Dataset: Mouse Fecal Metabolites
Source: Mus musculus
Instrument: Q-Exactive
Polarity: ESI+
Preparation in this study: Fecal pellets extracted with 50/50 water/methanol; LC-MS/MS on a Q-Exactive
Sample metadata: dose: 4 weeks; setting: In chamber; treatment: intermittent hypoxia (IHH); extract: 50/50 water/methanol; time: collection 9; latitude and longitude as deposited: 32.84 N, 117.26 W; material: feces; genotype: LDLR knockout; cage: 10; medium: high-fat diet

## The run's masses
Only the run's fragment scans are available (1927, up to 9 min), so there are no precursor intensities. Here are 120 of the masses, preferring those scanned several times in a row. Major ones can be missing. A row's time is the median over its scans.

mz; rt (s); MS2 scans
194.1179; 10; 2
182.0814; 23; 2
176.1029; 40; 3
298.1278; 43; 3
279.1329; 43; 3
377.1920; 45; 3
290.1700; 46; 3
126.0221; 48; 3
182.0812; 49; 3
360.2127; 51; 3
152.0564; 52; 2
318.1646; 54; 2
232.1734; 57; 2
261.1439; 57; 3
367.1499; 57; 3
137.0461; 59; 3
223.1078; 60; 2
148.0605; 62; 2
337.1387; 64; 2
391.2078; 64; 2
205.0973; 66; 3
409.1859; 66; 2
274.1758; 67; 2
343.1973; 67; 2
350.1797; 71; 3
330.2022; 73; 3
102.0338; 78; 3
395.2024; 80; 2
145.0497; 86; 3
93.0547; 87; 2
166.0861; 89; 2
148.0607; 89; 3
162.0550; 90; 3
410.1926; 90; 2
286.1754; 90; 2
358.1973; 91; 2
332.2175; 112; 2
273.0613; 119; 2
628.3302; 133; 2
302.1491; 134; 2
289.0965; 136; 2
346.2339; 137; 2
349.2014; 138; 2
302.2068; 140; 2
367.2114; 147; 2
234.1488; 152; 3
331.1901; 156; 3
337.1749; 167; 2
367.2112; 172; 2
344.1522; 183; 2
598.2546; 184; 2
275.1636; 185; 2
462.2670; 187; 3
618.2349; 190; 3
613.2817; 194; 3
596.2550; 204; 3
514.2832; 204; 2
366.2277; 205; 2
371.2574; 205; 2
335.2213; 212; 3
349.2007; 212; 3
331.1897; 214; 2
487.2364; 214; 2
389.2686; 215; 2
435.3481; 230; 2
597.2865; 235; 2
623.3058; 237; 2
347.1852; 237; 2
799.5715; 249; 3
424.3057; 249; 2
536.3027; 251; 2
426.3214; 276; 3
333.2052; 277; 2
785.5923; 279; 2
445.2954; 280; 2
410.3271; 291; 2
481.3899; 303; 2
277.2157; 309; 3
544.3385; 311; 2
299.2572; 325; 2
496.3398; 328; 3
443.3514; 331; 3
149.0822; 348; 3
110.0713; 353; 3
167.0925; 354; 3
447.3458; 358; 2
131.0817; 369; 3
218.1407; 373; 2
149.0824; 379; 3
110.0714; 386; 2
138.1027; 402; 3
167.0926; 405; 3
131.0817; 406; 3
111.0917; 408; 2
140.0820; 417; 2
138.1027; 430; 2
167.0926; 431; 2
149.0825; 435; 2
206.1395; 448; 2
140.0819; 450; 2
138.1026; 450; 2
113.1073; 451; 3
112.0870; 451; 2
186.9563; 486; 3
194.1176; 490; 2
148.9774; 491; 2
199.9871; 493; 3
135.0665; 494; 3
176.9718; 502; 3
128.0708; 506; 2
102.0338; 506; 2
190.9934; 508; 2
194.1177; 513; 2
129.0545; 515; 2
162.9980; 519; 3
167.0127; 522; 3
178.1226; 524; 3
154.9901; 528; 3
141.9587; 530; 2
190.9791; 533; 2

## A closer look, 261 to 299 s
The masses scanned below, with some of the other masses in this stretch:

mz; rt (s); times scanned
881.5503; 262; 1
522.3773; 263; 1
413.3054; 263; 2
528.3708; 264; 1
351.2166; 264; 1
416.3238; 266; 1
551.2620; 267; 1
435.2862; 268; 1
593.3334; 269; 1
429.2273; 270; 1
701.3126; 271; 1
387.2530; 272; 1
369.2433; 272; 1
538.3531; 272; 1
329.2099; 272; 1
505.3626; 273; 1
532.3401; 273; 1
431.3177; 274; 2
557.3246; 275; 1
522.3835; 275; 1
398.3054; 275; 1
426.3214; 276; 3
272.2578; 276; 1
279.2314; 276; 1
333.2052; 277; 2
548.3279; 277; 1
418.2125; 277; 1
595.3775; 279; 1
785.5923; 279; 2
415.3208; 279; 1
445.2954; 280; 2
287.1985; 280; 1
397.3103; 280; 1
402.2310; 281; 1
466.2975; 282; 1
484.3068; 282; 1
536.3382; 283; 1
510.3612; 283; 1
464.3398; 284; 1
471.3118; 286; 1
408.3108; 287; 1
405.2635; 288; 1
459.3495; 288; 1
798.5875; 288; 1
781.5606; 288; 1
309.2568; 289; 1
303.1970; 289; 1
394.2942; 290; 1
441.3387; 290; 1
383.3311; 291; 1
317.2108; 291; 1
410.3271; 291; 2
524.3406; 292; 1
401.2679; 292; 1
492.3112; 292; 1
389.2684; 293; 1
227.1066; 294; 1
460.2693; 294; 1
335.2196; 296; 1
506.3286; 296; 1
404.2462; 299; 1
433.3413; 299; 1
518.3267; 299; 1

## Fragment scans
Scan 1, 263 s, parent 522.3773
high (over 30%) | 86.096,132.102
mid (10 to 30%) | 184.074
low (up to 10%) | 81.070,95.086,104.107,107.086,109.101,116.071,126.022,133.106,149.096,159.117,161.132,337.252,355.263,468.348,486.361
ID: C30H52NO6+; most likely C30H51NO6 as [M+H]+. No structure assigned. (p = 0.96). Class: Steroids and steroid derivatives.
Chance of each structure for C30H51NO6 [M+H]+:
CC(C)CC(NC(=O)CCC(C)C1CCC2C3C(O)C(O)C4CC(O)CCC4(C)C3CCC12C)C(=O)O (in silico) 0.20
Ile/Leu-gMCA, CCC(C)C(NC(=O)CCC(C)C1CCC2C3C(O)C(O)C4CC(O)CCC4(C)C3CCC12C)C(=O)O (in silico) 0.03
something else 0.77
Peak formulas, by exact mass:
m/z 81.070 C6H9+
m/z 86.096 C5H12N+
m/z 95.086 C7H11+
m/z 104.107 C5H14NO+
m/z 107.086 C8H11+
m/z 109.101 C8H13+
m/z 116.071 C5H10NO2+
m/z 132.102 C6H14NO2+
m/z 149.096 C10H13O+
m/z 159.117 C12H15+
m/z 161.132 C12H17+
m/z 468.348 C30H46NO3+ (3 H2O lost)
m/z 486.361 C30H48NO4+ (2 H2O lost)

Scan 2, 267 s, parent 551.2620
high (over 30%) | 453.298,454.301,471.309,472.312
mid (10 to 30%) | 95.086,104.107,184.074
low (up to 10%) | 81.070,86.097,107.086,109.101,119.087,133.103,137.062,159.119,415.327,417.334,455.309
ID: C27H44NaO8S+; most likely C27H44O8S as [M+Na]+. No structure assigned. (p = 0.90). Class: Steroids and steroid derivatives.
Peak formulas, by exact mass:
m/z 81.070 C6H9+
m/z 95.086 C7H11+
m/z 107.086 C8H11+
m/z 109.101 C8H13+
m/z 159.119 C9H19S+
m/z 453.298 C27H42NaO4+ (H2O4S lost)
m/z 471.309 C27H44NaO5+ (SO3 lost)

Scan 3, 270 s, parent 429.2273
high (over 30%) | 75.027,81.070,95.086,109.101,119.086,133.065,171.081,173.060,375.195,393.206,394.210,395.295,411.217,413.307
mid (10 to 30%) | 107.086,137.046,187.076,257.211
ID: Best ion formula, uncertain: C25H33O6+. (p = 0.54).
Peak formulas, by exact mass:
m/z 81.070 C6H9+
m/z 95.086 C7H11+
m/z 107.086 C8H11+
m/z 109.101 C8H13+
m/z 119.086 C9H11+
m/z 133.065 C9H9O+
m/z 171.081 C12H11O+
m/z 173.060 C11H9O2+
m/z 187.076 C12H11O2+
m/z 375.195 C25H27O3+ (3 H2O lost)
m/z 393.206 C25H29O4+ (2 H2O lost)
m/z 411.217 C25H31O5+ (H2O lost)

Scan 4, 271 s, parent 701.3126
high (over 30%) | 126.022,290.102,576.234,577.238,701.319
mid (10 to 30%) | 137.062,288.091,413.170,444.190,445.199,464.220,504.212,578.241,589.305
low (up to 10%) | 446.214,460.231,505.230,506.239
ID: Formula candidates: C42H42FN4O5+, score 0.43. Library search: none.

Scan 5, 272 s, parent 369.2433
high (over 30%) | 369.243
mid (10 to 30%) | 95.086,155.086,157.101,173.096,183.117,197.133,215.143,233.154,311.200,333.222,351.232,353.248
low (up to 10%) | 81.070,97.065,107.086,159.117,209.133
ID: The ion is C24H33O3+. (p = 0.99). Class: Steroids and steroid derivatives.
Peak formulas, by exact mass:
m/z 81.070 C6H9+
m/z 95.086 C7H11+
m/z 97.065 C6H9O+
m/z 107.086 C8H11+
m/z 155.086 C12H11+
m/z 157.101 C12H13+
m/z 159.117 C12H15+
m/z 173.096 C12H13O+
m/z 183.117 C14H15+
m/z 197.133 C15H17+
m/z 209.133 C16H17+
m/z 215.143 C15H19O+
m/z 233.154 C15H21O2+
m/z 311.200 C21H27O2+ (C3H6O lost)
m/z 333.222 C24H29O+ (2 H2O lost)
m/z 351.232 C24H31O2+ (H2O lost)
m/z 369.243 C24H33O3+ precursor

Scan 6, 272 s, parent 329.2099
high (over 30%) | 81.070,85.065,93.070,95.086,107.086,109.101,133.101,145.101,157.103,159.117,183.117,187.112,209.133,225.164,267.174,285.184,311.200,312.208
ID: The ion is C21H29O3+. (p = 0.93).
Peak formulas, by exact mass:
m/z 81.070 C6H9+
m/z 85.065 C5H9O+
m/z 93.070 C7H9+
m/z 95.086 C7H11+
m/z 107.086 C8H11+
m/z 109.101 C8H13+
m/z 133.101 C10H13+
m/z 145.101 C11H13+
m/z 159.117 C12H15+
m/z 183.117 C14H15+
m/z 187.112 C13H15O+
m/z 209.133 C16H17+
m/z 225.164 C17H21+
m/z 267.174 C19H23O+ (C2H6O2 lost)
m/z 285.184 C19H25O2+ (C2H4O lost)
m/z 311.200 C21H27O2+ (H2O lost)
m/z 312.208 C21H28O2+•

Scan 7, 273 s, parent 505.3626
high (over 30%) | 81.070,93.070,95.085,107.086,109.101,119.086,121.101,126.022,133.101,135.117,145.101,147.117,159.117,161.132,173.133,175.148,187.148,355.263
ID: Fragments with one fitting formula: 173.133 C13H17+, 161.132 C12H17+, 159.117 C12H15+, 147.117 C11H15+, 145.101 C11H13+, 135.117 C10H15+, 133.101 C10H13+, 121.101 C9H13+, 119.086 C9H11+, 109.101 C8H13+, 107.086 C8H11+, 95.085 C7H11+, 93.070 C7H9+, 81.070 C6H9+. Formula candidates: C29H49N2O5+, score 0.29; C27H54O6P+, score 0.15. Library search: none.

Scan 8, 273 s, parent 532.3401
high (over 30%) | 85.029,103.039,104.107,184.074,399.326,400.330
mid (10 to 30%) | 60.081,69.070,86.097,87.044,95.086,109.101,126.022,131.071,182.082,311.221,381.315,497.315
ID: [M+H]+ of LPC 19:3, C27H50NO7P (rule-based lipid annotation). The chain is known only by its carbons and double bonds.
Peak formulas, by exact mass:
m/z 60.081 C3H10N+
m/z 69.070 C5H9+
m/z 85.029 C4H5O2+
m/z 86.097 C5H12N+
m/z 87.044 C4H7O2+
m/z 95.086 C7H11+
m/z 103.039 C4H7O3+
m/z 104.107 C5H14NO+
m/z 109.101 C8H13+
m/z 131.071 C6H11O3+
m/z 182.082 C9H12NO3+
m/z 184.074 C5H15NO4P+
m/z 311.221 C18H31O4+
m/z 381.315 C20H46O4P+

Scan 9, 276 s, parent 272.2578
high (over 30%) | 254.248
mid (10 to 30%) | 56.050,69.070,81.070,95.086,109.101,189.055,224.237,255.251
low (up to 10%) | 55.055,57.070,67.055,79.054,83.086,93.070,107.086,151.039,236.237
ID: C16H34NO2+; most likely C16H33NO2 as [M+H]+. No structure assigned. (p = 0.93).
Peak formulas, by exact mass:
m/z 55.055 C4H7+
m/z 56.050 C3H6N+
m/z 57.070 C4H9+
m/z 67.055 C5H7+
m/z 69.070 C5H9+
m/z 79.054 C6H7+
m/z 81.070 C6H9+
m/z 83.086 C6H11+
m/z 93.070 C7H9+
m/z 95.086 C7H11+
m/z 107.086 C8H11+
m/z 109.101 C8H13+
m/z 224.237 C15H30N+ (CH4O2 lost)
m/z 236.237 C16H30N+ (2 H2O lost)
m/z 254.248 C16H32NO+ (H2O lost)

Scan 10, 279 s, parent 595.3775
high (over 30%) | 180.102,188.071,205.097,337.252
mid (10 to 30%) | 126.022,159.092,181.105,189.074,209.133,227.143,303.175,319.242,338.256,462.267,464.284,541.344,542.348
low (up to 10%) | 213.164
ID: Level 3: C35H50N2O6 | [M+H]+ | Trp-CA or isomer | CC(CCC(=O)NC(Cc1c[nH]c2ccccc12)C(=O)O)C1CCC2C3C(O)CC4CC(O)CCC4(C)C3CC(O)C12C.
Peak formulas, by exact mass:
m/z 159.092 C10H11N2+
m/z 188.071 C11H10NO2+
m/z 205.097 C11H13N2O2+
m/z 209.133 C16H17+
m/z 213.164 C16H21+
m/z 227.143 C16H19O+
m/z 319.242 C24H31+
m/z 337.252 C24H33O+
m/z 541.344 C35H45N2O3+ (3 H2O lost)
m/z 542.348 C32H48NO6+ (C3H3N lost)

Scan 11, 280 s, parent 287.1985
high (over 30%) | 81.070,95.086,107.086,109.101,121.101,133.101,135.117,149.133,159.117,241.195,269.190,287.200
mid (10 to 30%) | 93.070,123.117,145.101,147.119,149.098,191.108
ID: The ion is C19H27O2+. (p = 1.00).
Peak formulas, by exact mass:
m/z 81.070 C6H9+
m/z 93.070 C7H9+
m/z 95.086 C7H11+
m/z 107.086 C8H11+
m/z 109.101 C8H13+
m/z 121.101 C9H13+
m/z 123.117 C9H15+
m/z 133.101 C10H13+
m/z 135.117 C10H15+
m/z 145.101 C11H13+
m/z 149.133 C11H17+
m/z 159.117 C12H15+
m/z 191.108 C12H15O2+ (C7H12 lost)
m/z 241.195 C18H25+ (CH2O2 lost)
m/z 269.190 C19H25O+ (H2O lost)
m/z 287.200 C19H27O2+ precursor

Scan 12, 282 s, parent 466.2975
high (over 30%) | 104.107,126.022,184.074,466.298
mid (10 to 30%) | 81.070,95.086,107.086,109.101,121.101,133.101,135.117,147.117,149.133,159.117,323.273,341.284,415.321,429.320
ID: Precursor ion composition C26H44NO4S+; no structure assigned.
Peak formulas, by exact mass:
m/z 81.070 C6H9+
m/z 95.086 C7H11+
m/z 104.107 C5H14NO+
m/z 107.086 C8H11+
m/z 109.101 C8H13+
m/z 121.101 C9H13+
m/z 126.022 C2H8NO3S+
m/z 133.101 C10H13+
m/z 135.117 C10H15+
m/z 147.117 C11H15+
m/z 149.133 C11H17+
m/z 159.117 C12H15+
m/z 323.273 C24H35+
m/z 341.284 C24H37O+
m/z 466.298 C26H44NO4S+ precursor

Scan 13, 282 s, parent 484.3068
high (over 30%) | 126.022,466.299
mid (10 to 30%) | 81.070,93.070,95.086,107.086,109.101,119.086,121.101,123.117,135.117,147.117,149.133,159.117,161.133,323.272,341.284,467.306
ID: Tentative: Taurolithocholic acid (C26H45NO5S, [M+H]+), OS(=O)(=O)CCNC(=O)CCC(C)C1CCC2C3CCC4CC(O)CCC4(C)C3CCC12C, or a close isomer. Compound class: Lipids and lipid-like molecules > Steroids and steroid derivatives.
Peak formulas, by exact mass:
m/z 81.070 C6H9+
m/z 93.070 C7H9+
m/z 95.086 C7H11+
m/z 107.086 C8H11+
m/z 109.101 C8H13+
m/z 119.086 C9H11+
m/z 121.101 C9H13+
m/z 123.117 C9H15+
m/z 126.022 C2H8NO3S+
m/z 135.117 C10H15+
m/z 147.117 C11H15+
m/z 149.133 C11H17+
m/z 159.117 C12H15+
m/z 161.133 C12H17+
m/z 323.272 C24H35+
m/z 341.284 C24H37O+

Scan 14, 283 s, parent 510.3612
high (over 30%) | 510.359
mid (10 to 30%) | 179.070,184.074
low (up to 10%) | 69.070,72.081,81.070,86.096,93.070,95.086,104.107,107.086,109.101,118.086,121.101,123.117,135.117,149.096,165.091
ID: Formula candidates: C29H52NO4S+, score 0.56. If right, neutral C29H51NO4S, [M+H]+. Under C29H52NO4S+: assigned ions: 179.070 C10H11O3+, 165.091 C10H13O2+, 149.096 C10H13O+, 135.117 C10H15+, 123.117 C9H15+, 121.101 C9H13+, 118.086 C5H12NO2+, 109.101 C8H13+, 107.086 C8H11+, 104.107 C5H14NO+, 95.086 C7H11+, 93.070 C7H9+, 86.096 C5H12N+, 81.070 C6H9+, 72.081 C4H10N+, 69.070 C5H9+. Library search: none.

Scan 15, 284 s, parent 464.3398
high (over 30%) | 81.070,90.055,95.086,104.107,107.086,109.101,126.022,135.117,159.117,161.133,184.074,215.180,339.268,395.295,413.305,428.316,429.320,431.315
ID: Precursor ion composition C27H46NO5+; no structure assigned.
Peak formulas, by exact mass:
m/z 81.070 C6H9+
m/z 90.055 C3H8NO2+
m/z 95.086 C7H11+
m/z 104.107 C5H14NO+
m/z 107.086 C8H11+
m/z 109.101 C8H13+
m/z 135.117 C10H15+
m/z 159.117 C12H15+
m/z 161.133 C12H17+
m/z 215.180 C16H23+
m/z 339.268 C24H35O+
m/z 428.316 C27H42NO3+ (2 H2O lost)

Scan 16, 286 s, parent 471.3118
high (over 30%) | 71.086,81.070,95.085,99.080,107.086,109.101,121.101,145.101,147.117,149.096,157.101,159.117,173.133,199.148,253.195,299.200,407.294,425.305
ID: The ion is C29H43O5+. (p = 0.94).
Peak formulas, by exact mass:
m/z 71.086 C5H11+
m/z 81.070 C6H9+
m/z 95.085 C7H11+
m/z 99.080 C6H11O+
m/z 107.086 C8H11+
m/z 109.101 C8H13+
m/z 121.101 C9H13+
m/z 145.101 C11H13+
m/z 147.117 C11H15+
m/z 149.096 C10H13O+
m/z 157.101 C12H13+
m/z 159.117 C12H15+
m/z 173.133 C13H17+
m/z 199.148 C15H19+
m/z 253.195 C19H25+
m/z 299.200 C20H27O2+
m/z 407.294 C28H39O2+ (CH2O2 + H2O lost)
m/z 425.305 C28H41O3+ (CH2O2 lost)

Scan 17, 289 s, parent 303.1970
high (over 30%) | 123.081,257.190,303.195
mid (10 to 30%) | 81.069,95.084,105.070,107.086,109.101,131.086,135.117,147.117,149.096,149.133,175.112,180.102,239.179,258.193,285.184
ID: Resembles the [M+H-H2O]+ spectrum of a known compound (C=C1CCC2C(C)(C(=O)O)CCCC2(C)C1CCC(=CCO)CO, m/z 319.2268); the precursor differs by -CH4. That gives C19H27O3+. The scaffold is a hypothesis.
Peak formulas, by exact mass:
m/z 81.069 C6H9+
m/z 95.084 C7H11+
m/z 105.070 C8H9+
m/z 107.086 C8H11+
m/z 109.101 C8H13+
m/z 131.086 C10H11+
m/z 135.117 C10H15+
m/z 147.117 C11H15+
m/z 149.096 C10H13O+
m/z 149.133 C11H17+
m/z 175.112 C12H15O+
m/z 239.179 C18H23+ (CH2O2 + H2O lost)
m/z 257.190 C18H25O+ (CH2O2 lost)
m/z 285.184 C19H25O2+ (H2O lost)
m/z 303.195 C19H27O3+ precursor

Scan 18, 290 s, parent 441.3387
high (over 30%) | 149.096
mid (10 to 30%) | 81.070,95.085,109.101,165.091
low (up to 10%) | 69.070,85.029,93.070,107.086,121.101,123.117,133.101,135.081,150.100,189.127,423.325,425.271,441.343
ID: The ion is C29H45O3+. (p = 1.00).
Chance of each structure:
13'-hydroxy-alpha-tocotrienol, CC(=CCCC(C)=CCCC(C)=CCCC1(C)CCc2c(C)c(O)c(C)c(C)c2O1)CO as [M+H]+ 0.10
CC(C)C1=C2C3CCC4C(C)(CCC5C(C)(C)C(O)CCC54C)C3CCC2(C=O)CC1=O as [M+H]+ 0.06
CC(=CCCC(C)=CCCC(C)=CCCC(C)(O)CCc1c(C)c(O)c(C)c(C)c1O)CO as [M+H-H2O]+ 0.04
CC1C(=O)CCC2C3(C)CCC4CC5CC(C)(C)CCC5(C)CC4(C)C3C(=O)CC12C=O as [M+H]+ 0.03
something else 0.77
Peak formulas, by exact mass:
m/z 69.070 C5H9+
m/z 81.070 C6H9+
m/z 85.029 C4H5O2+
m/z 93.070 C7H9+
m/z 95.085 C7H11+
m/z 107.086 C8H11+
m/z 109.101 C8H13+
m/z 121.101 C9H13+
m/z 123.117 C9H15+
m/z 133.101 C10H13+
m/z 135.081 C9H11O+
m/z 149.096 C10H13O+
m/z 165.091 C10H13O2+
m/z 189.127 C13H17O+
m/z 423.325 C29H43O2+ (H2O lost)

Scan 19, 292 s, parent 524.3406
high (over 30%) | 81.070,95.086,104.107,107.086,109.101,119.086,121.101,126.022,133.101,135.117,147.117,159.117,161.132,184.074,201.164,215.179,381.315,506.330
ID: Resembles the [M+H-H2O]+ spectrum of Taurodeoxycholic acid (CC(CCC(=O)NCCS(=O)(=O)O)C1CCC2C3CCC4CC(O)CCC4(C)C3CC(O)C12C, m/z 482.2935); the precursor differs by +C3H6. Ion formula C29H50NO5S+. The formula is firmer than the structure.
Peak formulas, by exact mass:
m/z 81.070 C6H9+
m/z 95.086 C7H11+
m/z 107.086 C8H11+
m/z 109.101 C8H13+
m/z 119.086 C9H11+
m/z 121.101 C9H13+
m/z 126.022 C2H8NO3S+
m/z 133.101 C10H13+
m/z 135.117 C10H15+
m/z 147.117 C11H15+
m/z 159.117 C12H15+
m/z 161.132 C12H17+
m/z 201.164 C15H21+
m/z 215.179 C16H23+
m/z 381.315 C27H41O+

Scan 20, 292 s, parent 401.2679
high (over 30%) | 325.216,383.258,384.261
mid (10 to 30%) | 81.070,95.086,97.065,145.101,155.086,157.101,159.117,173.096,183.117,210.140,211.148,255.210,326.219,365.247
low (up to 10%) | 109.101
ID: The ion is C25H37O4+. (p = 0.99).
Chance of each structure for C25H36O4 [M+H]+:
Neocyclocitrinol C, CC(=CC(O)C(C)O)C1CCC2C3=CC(=O)C4CC(=CCC(O)C4)C3CCC12C 0.10
Cyclocitrinol, CC(O)C=CC(C)(O)C1CCC2C3=CC(=O)C4CC(=CCC(O)C4)C3CCC21C 0.09
Isocyclocitrinol B, CC=CC(O)C(C)(O)C1CCC2C3=CC(=O)C4CC(=CCC(O)C4)C3CCC21C 0.05
something else 0.76
Peak formulas, by exact mass:
m/z 81.070 C6H9+
m/z 95.086 C7H11+
m/z 97.065 C6H9O+
m/z 109.101 C8H13+
m/z 145.101 C11H13+
m/z 155.086 C12H11+
m/z 157.101 C12H13+
m/z 159.117 C12H15+
m/z 173.096 C12H13O+
m/z 183.117 C14H15+
m/z 210.140 C16H18+•
m/z 211.148 C16H19+
m/z 255.210 C19H27+
m/z 325.216 C22H29O2+ (C3H8O2 lost)
m/z 365.247 C25H33O2+ (2 H2O lost)
m/z 383.258 C25H35O3+ (H2O lost)

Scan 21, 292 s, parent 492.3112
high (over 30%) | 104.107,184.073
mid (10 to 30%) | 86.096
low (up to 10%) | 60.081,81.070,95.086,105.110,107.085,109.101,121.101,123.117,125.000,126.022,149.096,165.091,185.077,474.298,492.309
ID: A weak lead: LPC 16:2, C24H46NO7P, [M+H]+. (p = 0.65).
Peak formulas, by exact mass:
m/z 60.081 C3H10N+
m/z 86.096 C5H12N+
m/z 104.107 C5H14NO+
m/z 125.000 C2H6O4P+
m/z 184.073 C5H15NO4P+
m/z 492.309 C24H47NO7P+ precursor

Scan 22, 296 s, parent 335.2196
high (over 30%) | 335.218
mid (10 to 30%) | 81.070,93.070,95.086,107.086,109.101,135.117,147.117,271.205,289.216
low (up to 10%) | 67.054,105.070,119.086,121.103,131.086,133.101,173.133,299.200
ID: C20H30O4, [M+H]+: C=CC1(C)CC(O)C2(CCC3C(C)(C(=O)O)CCCC3(C)C2=O)C1 or an isomer (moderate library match). (Organic oxygen compounds > Organooxygen compounds).
Peak formulas, by exact mass:
m/z 105.070 C8H9+
m/z 107.086 C8H11+
m/z 109.101 C8H13+
m/z 119.086 C9H11+
m/z 131.086 C10H11+
m/z 133.101 C10H13+
m/z 135.117 C10H15+
m/z 147.117 C11H15+
m/z 173.133 C13H17+
m/z 271.205 C19H27O+ (CH2O2 + H2O lost)
m/z 289.216 C19H29O2+ (CH2O2 lost)
m/z 299.200 C20H27O2+ (2 H2O lost)
m/z 335.218 C20H31O4+ precursor

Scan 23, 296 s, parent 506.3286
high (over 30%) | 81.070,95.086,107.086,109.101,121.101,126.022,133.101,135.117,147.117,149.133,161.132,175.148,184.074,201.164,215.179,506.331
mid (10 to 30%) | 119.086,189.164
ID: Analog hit: Taurochenodeoxycholic acid | CC(CCC(=O)NCCS(=O)(=O)O)C1CCC2C3C(O)CC4CC(O)CCC4(C)C3CCC12C | [M+H-2H2O]+ | delta +42.0470 | +C3H6. That gives C29H48NO4S+. The scaffold is a hypothesis.
Peak formulas, by exact mass:
m/z 81.070 C6H9+
m/z 95.086 C7H11+
m/z 107.086 C8H11+
m/z 109.101 C8H13+
m/z 119.086 C9H11+
m/z 121.101 C9H13+
m/z 126.022 C2H8NO3S+
m/z 133.101 C10H13+
m/z 135.117 C10H15+
m/z 147.117 C11H15+
m/z 149.133 C11H17+
m/z 161.132 C12H17+
m/z 175.148 C13H19+
m/z 189.164 C14H21+
m/z 201.164 C15H21+
m/z 215.179 C16H23+
m/z 506.331 C29H48NO4S+ precursor

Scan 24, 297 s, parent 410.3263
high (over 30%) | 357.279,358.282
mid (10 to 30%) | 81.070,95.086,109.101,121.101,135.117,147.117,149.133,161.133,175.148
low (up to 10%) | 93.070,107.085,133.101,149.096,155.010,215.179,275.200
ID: The ion is C24H44NO4+. (p = 1.00). Class: Steroids and steroid derivatives.
Peak formulas, by exact mass:
m/z 81.070 C6H9+
m/z 93.070 C7H9+
m/z 95.086 C7H11+
m/z 107.085 C8H11+
m/z 109.101 C8H13+
m/z 121.101 C9H13+
m/z 133.101 C10H13+
m/z 135.117 C10H15+
m/z 147.117 C11H15+
m/z 149.096 C10H13O+
m/z 149.133 C11H17+
m/z 161.133 C12H17+
m/z 175.148 C13H19+
m/z 215.179 C16H23+
m/z 357.279 C24H37O2+ (2 H2O + NH3 lost)

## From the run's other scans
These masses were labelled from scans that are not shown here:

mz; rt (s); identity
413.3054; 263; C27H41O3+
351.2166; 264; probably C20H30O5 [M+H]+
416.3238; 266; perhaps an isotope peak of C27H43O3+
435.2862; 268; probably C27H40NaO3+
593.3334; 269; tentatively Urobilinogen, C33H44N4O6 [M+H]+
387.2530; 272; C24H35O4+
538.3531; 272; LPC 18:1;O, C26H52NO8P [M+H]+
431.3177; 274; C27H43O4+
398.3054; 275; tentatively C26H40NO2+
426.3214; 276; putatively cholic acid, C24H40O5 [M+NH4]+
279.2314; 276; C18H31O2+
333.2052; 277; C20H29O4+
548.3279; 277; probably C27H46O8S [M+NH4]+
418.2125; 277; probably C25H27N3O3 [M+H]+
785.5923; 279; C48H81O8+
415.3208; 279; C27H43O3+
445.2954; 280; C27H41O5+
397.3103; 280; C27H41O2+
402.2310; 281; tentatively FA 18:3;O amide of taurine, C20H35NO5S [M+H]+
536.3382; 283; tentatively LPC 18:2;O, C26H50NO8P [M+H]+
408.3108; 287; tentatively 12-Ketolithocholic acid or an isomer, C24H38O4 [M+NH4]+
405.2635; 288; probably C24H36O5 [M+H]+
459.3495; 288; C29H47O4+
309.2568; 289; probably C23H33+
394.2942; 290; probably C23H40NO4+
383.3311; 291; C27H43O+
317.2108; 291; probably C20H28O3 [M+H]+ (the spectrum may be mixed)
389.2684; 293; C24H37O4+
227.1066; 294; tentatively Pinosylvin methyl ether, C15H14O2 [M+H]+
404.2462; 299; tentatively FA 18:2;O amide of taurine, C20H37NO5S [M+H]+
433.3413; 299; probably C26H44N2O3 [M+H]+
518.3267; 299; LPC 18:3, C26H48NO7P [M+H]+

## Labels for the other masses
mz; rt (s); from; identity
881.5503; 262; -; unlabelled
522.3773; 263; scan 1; probably C30H51NO6 [M+H]+
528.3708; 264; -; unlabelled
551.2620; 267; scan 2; probably C27H44O8S [M+Na]+
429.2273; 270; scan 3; tentatively C25H33O6+
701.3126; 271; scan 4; unlabelled
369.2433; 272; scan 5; C24H33O3+
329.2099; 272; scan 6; C21H29O3+
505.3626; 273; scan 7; unlabelled
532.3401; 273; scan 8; LPC 19:3, C27H50NO7P [M+H]+
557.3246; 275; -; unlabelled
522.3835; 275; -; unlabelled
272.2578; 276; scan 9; probably C16H33NO2 [M+H]+
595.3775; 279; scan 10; tentatively Trp-CA or an isomer, C35H50N2O6 [M+H]+
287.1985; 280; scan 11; C19H27O2+
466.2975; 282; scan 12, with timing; probably [M+H-H2O]+ of the molecule that gives 484.3068 (tentatively Taurolithocholic acid or an isomer)
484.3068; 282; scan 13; tentatively Taurolithocholic acid or an isomer, C26H45NO5S [M+H]+
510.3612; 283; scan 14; unlabelled
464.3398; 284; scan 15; C27H46NO5+
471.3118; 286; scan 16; C29H43O5+
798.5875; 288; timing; probably [2M+NH4]+ of the molecule that gives 408.3108 (tentatively 12-Ketolithocholic acid or an isomer)
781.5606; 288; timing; probably [2M+H]+ of the molecule that gives 408.3108 (tentatively 12-Ketolithocholic acid or an isomer)
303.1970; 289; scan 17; C19H27O3+
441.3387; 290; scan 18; C29H45O3+
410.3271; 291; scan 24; C24H44NO4+
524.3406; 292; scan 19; C29H50NO5S+
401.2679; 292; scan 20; C25H37O4+
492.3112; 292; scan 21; tentatively LPC 16:2, C24H46NO7P [M+H]+
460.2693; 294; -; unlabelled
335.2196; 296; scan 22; tentatively C=CC1(C)CC(O)C2(CCC3C(C)(C(=O)O)CCCC3(C)C2=O)C1 or an isomer, C20H30O4 [M+H]+
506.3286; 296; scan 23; C29H48NO4S+

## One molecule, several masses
- At 282 s, 2 masses probably come from one molecule, tentatively Taurolithocholic acid or an isomer (C26H45NO5S): 484.3068 [M+H]+ and 466.2975 [M+H-H2O]+.
- At 287 s, 3 masses probably come from one molecule, tentatively 12-Ketolithocholic acid or an isomer (C24H38O4): 408.3108 [M+NH4]+, 781.5606 [2M+H]+ and 798.5875 [2M+NH4]+.